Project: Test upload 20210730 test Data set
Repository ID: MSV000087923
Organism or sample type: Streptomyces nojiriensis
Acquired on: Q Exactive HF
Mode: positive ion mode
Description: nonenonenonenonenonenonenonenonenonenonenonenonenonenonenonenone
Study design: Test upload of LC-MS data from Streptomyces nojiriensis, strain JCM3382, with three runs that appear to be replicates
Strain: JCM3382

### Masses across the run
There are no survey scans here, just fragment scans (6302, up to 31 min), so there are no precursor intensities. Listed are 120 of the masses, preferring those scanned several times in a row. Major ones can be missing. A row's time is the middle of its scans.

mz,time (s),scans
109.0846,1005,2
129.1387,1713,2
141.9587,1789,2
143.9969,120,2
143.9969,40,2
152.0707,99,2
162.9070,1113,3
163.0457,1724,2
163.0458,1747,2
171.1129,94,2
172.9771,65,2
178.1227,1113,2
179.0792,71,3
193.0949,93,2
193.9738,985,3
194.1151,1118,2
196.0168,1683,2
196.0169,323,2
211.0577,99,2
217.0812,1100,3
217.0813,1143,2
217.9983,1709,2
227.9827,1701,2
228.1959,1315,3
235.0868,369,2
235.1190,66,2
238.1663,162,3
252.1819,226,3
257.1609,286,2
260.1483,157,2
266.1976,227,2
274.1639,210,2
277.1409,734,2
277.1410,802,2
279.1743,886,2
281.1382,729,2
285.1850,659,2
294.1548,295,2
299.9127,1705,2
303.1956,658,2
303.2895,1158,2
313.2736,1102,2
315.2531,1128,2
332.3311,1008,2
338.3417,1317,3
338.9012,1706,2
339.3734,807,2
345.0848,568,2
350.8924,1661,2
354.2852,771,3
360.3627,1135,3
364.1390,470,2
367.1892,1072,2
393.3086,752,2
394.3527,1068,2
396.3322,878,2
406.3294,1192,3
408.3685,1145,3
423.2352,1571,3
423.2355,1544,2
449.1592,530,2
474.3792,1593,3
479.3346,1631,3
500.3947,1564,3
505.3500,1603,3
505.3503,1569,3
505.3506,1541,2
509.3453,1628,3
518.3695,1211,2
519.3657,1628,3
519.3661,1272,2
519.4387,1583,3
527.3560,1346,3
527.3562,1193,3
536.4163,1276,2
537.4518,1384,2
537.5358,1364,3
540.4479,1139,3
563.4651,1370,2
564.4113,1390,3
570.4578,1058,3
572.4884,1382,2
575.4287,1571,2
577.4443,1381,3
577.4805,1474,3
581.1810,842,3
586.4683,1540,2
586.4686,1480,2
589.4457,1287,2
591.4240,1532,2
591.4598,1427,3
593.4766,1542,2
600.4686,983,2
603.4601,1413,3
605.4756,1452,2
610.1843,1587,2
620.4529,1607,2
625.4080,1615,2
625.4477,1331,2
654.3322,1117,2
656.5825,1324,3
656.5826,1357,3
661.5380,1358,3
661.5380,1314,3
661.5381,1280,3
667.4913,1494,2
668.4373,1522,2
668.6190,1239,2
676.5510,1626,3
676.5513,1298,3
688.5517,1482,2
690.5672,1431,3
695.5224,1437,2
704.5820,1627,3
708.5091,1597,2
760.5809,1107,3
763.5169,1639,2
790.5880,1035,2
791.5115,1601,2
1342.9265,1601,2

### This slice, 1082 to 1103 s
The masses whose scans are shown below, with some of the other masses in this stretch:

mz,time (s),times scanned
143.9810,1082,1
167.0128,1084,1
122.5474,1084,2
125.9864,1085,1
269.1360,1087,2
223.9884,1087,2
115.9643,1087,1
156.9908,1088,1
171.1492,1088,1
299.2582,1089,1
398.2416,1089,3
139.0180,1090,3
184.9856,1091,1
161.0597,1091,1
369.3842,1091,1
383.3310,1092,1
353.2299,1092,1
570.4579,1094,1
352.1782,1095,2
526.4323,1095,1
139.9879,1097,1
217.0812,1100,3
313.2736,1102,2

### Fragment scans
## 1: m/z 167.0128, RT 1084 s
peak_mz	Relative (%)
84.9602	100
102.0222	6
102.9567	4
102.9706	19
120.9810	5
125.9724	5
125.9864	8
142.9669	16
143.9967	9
Reads as inorganic or metal-containing ion. Estimated probability 0.80.

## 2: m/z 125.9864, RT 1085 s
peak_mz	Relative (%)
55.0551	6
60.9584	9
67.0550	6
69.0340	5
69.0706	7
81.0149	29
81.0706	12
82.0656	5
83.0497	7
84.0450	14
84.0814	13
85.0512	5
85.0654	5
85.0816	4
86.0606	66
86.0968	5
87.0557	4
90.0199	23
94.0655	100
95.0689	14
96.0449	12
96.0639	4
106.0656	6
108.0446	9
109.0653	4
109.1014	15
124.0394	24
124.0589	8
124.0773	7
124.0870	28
No formula scored well. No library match.

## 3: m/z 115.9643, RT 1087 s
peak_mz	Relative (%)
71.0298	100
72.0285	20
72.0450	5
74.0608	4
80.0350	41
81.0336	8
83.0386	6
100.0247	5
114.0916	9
No formula scored well. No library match.

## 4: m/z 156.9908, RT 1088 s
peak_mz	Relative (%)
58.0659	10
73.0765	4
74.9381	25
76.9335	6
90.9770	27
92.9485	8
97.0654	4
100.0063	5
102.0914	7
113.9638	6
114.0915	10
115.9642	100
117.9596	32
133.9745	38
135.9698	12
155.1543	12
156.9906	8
No formula scored well. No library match.

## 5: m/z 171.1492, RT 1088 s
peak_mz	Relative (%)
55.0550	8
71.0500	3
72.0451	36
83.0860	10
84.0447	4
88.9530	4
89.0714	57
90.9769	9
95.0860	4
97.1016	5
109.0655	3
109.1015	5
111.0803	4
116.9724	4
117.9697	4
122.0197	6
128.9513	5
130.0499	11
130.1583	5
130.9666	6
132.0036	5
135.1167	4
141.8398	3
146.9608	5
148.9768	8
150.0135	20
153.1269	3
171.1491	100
[M+H]+ of C9H18N2O; a weak lead is 3-Cyclohexyl-1,1-dimethylurea, CN(C)C(=O)NC1CCCCC1 or something close to it. Estimated probability 0.59.
Annotated peaks:
- 55.0550: C4H7+
- 71.0500: C4H7O+
- 72.0451: C3H6NO+ (loss of C6H13N)
- 83.0860: C6H11+ (loss of C3H8N2O)
- 84.0447: C4H6NO+ (loss of C5H13N)
- 89.0714: C3H9N2O+ (loss of C6H10)
- 95.0860: C7H11+ (loss of C2H8N2O)
- 97.1016: C7H13+ (loss of C2H6N2O)
- 109.1015: C8H13+ (loss of CH6N2O)
- 111.0803: C7H11O+ (loss of C2H8N2)
- 171.1491: C9H19N2O+ (precursor)
Ranked candidates for C9H18N2O [M+H]+:
- 3-Cyclohexyl-1,1-dimethylurea, CN(C)C(=O)NC1CCCCC1 0.40
- not listed 0.60

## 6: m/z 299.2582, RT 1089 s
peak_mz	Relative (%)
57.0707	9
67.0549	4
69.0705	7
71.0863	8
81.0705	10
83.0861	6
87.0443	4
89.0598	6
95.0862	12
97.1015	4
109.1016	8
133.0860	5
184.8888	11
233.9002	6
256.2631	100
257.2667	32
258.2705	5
Ion formula probably C18H35O3+. This spectrum alone may not be enough to confirm it. Much of the strong signal is not assigned to this ion.

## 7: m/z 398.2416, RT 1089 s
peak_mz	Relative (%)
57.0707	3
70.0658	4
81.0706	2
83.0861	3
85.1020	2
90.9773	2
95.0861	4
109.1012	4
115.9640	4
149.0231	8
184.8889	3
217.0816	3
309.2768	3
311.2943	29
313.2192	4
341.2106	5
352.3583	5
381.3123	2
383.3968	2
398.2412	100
Small ions: 109.1012 C8H13+, 95.0861 C7H11+, 83.0861 C6H11+. No formula scored well. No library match.

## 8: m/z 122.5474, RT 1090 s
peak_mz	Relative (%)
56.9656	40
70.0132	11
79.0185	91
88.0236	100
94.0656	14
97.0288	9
No formula scored well. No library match.

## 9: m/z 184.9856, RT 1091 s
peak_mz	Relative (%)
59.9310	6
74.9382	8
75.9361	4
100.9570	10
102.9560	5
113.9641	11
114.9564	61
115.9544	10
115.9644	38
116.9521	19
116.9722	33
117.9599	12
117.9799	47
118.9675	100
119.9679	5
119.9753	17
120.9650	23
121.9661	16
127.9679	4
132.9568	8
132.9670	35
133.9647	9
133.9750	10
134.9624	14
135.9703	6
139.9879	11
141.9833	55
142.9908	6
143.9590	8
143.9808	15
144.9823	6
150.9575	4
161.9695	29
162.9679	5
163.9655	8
Reads as inorganic or metal-containing ion. Estimated probability 0.80.

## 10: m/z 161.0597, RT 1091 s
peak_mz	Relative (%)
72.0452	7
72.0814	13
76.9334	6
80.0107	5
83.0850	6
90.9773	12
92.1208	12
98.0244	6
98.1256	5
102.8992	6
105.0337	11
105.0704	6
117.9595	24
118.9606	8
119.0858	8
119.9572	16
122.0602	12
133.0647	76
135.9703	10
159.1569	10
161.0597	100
C10H9O2+; most likely C10H8O2 as [M+H]+. No structure assigned.

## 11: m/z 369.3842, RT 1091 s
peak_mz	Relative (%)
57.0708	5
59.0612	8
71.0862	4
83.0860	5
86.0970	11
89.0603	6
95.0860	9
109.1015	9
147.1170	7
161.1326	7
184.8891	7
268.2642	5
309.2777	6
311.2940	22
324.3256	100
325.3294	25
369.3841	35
The ion is C23H49N2O+.

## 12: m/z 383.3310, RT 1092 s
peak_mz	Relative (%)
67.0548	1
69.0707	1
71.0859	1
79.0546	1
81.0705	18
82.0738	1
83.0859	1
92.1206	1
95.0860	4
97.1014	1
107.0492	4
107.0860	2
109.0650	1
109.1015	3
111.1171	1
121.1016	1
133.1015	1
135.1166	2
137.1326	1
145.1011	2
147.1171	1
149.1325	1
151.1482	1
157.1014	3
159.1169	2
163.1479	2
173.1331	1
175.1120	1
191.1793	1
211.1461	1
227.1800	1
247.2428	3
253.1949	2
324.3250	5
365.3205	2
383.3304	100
[M+H]+ of C27H42O; a weak lead is 3,5-cholestadien-7-one, CC(C)CCCC(C)C1CCC2C3C(=O)C=C4C=CCCC4(C)C3CCC12C or something close to it. Estimated probability 0.51. Likely class: Steroids and steroid derivatives.
Annotated peaks:
- 67.0548: C5H7+
- 69.0707: C5H9+
- 71.0859: C5H11+
- 79.0546: C6H7+
- 81.0705: C6H9+
- 83.0859: C6H11+
- 95.0860: C7H11+
- 97.1014: C7H13+
- 107.0492: C7H7O+
- 107.0860: C8H11+
- 109.0650: C7H9O+
- 109.1015: C8H13+
- 111.1171: C8H15+
- 121.1016: C9H13+
- 133.1015: C10H13+
- 135.1166: C10H15+
- 137.1326: C10H17+
- 145.1011: C11H13+
- 147.1171: C11H15+
- 149.1325: C11H17+
- 151.1482: C11H19+
- 157.1014: C12H13+
- 159.1169: C12H15+
- 163.1479: C12H19+
- 173.1331: C13H17+
- 175.1120: C12H15O+
- 191.1793: C14H23+
- 227.1800: C17H23+
- 247.2428: C18H31+
- 253.1949: C19H25+
- 365.3205: C27H41+ (loss of H2O)
- 383.3304: C27H43O+ (precursor)
Ranked candidates for C27H42O [M+H]+:
- 3,5-cholestadien-7-one, CC(C)CCCC(C)C1CCC2C3C(=O)C=C4C=CCCC4(C)C3CCC12C 0.23
- CC(C)CCCC(C)C1CCC2C3=CC=C4CC(=O)CCC4(C)C3CCC21C 0.20
- CC(C)CCCC(C)C1CCC2C3=CC(=O)C4CC=CCC4(C)C3CCC21C 0.06
- not listed 0.51

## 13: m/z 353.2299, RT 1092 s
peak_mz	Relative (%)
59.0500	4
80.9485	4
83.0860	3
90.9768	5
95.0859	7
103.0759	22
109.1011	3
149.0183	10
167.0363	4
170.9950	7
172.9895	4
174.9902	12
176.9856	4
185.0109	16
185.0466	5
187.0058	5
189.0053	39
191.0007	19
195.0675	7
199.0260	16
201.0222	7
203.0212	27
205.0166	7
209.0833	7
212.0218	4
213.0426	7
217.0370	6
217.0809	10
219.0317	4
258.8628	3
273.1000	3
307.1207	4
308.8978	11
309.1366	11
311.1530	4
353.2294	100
Ion formula probably C18H34NaO5+. This spectrum alone may not be enough to confirm it. Much of the strong signal is not assigned to this ion.

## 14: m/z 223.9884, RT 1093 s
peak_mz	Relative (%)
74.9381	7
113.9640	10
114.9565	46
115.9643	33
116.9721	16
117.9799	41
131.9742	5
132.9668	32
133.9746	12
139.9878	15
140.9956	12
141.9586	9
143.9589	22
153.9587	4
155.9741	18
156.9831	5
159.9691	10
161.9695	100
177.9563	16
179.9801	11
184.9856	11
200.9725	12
Reads as inorganic or metal-containing ion. Estimated probability 0.80.

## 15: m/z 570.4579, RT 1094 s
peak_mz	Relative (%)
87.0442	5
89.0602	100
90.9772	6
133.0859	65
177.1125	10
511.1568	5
C29H64NO9+; most likely C29H60O9 as [M+NH4]+. No structure assigned. Estimated probability 0.94. Likely class: Organooxygen compounds.
Annotated peaks:
- 87.0442: C4H7O2+
- 89.0602: C4H9O2+
- 133.0859: C6H13O3+
- 177.1125: C8H17O4+
Ranked candidates for C29H60O9 [M+NH4]+:
- CCCCCCCCCCCC(C)OCCOCCOCCOCCOCCOCCOCCOCCO 0.26
- CCCCCCCCCCCCCOCCOCCOCCOCCOCCOCCOCCOCCO 0.14
- CCCCCCCCCCC(CC)OCCOCCOCCOCCOCCOCCOCCOCCO (in silico) 0.04
- CCCCCCC(CCCCCC)OCCOCCOCCOCCOCCOCCOCCOCCO (in silico) 0.03
- not listed 0.53

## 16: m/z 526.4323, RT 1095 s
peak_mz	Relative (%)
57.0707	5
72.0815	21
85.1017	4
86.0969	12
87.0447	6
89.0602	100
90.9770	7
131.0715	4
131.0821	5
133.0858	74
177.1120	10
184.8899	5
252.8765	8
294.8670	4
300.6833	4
The ion is C27H60NO8+. Estimated probability 1.00. Likely class: Organooxygen compounds.
Annotated peaks:
- 57.0707: C4H9+
- 85.1017: C6H13+
- 87.0447: C4H7O2+
- 131.0715: C6H11O3+

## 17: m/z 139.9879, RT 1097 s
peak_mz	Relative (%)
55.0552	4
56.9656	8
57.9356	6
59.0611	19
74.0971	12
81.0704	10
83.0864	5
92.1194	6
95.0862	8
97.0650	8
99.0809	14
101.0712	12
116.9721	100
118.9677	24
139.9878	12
No formula scored well. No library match.

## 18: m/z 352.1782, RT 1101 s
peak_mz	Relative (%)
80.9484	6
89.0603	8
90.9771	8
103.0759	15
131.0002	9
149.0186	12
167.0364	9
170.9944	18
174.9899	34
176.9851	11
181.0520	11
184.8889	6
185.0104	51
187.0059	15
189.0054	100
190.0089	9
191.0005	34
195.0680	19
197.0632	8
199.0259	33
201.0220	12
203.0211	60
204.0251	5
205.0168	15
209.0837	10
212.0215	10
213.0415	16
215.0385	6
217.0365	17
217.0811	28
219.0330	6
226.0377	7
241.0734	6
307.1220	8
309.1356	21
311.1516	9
Reads as metal adduct ion. Estimated probability 0.76.

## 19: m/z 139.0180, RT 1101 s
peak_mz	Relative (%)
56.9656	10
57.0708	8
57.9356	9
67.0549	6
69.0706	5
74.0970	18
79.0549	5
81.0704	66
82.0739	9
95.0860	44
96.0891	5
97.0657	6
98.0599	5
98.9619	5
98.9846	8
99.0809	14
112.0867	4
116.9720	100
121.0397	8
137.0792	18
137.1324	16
No formula scored well. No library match.

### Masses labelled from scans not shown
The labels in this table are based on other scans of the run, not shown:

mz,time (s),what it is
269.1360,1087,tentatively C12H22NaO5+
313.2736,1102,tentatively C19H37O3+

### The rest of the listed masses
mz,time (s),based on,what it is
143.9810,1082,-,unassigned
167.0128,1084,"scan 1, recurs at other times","probably an inorganic or metal-containing ion (perhaps background, or a peak's tail)"
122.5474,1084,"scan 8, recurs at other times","unassigned (perhaps background, or a peak's tail)"
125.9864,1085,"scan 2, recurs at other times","unassigned (perhaps background, or a peak's tail)"
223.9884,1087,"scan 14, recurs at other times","probably an inorganic or metal-containing ion (perhaps background, or a peak's tail)"
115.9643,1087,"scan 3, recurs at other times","unassigned (perhaps background, or a peak's tail)"
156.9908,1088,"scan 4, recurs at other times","unassigned (perhaps background, or a peak's tail)"
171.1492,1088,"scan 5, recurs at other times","tentatively 3-Cyclohexyl-1,1-dimethylurea or an isomer, C9H18N2O [M+H]+ (perhaps background, or a peak's tail)"
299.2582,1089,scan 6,tentatively C18H35O3+ (the spectrum may be mixed)
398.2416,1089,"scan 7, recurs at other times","unassigned (perhaps background, or a peak's tail)"
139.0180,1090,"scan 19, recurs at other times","unassigned (perhaps background, or a peak's tail)"
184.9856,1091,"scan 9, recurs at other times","probably an inorganic or metal-containing ion (perhaps background, or a peak's tail)"
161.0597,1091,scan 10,probably C10H8O2 [M+H]+
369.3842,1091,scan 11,probably C23H49N2O+
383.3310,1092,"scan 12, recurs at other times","tentatively 3,5-cholestadien-7-one or an isomer, C27H42O [M+H]+ (perhaps background, or a peak's tail)"
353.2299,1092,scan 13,tentatively C18H34NaO5+ (the spectrum may be mixed)
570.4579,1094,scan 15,probably C29H60O9 [M+NH4]+
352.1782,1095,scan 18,probably a metal adduct ion
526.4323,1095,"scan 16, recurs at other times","C27H60NO8+ (perhaps background, or a peak's tail)"
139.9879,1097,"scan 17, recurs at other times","unassigned (perhaps background, or a peak's tail)"
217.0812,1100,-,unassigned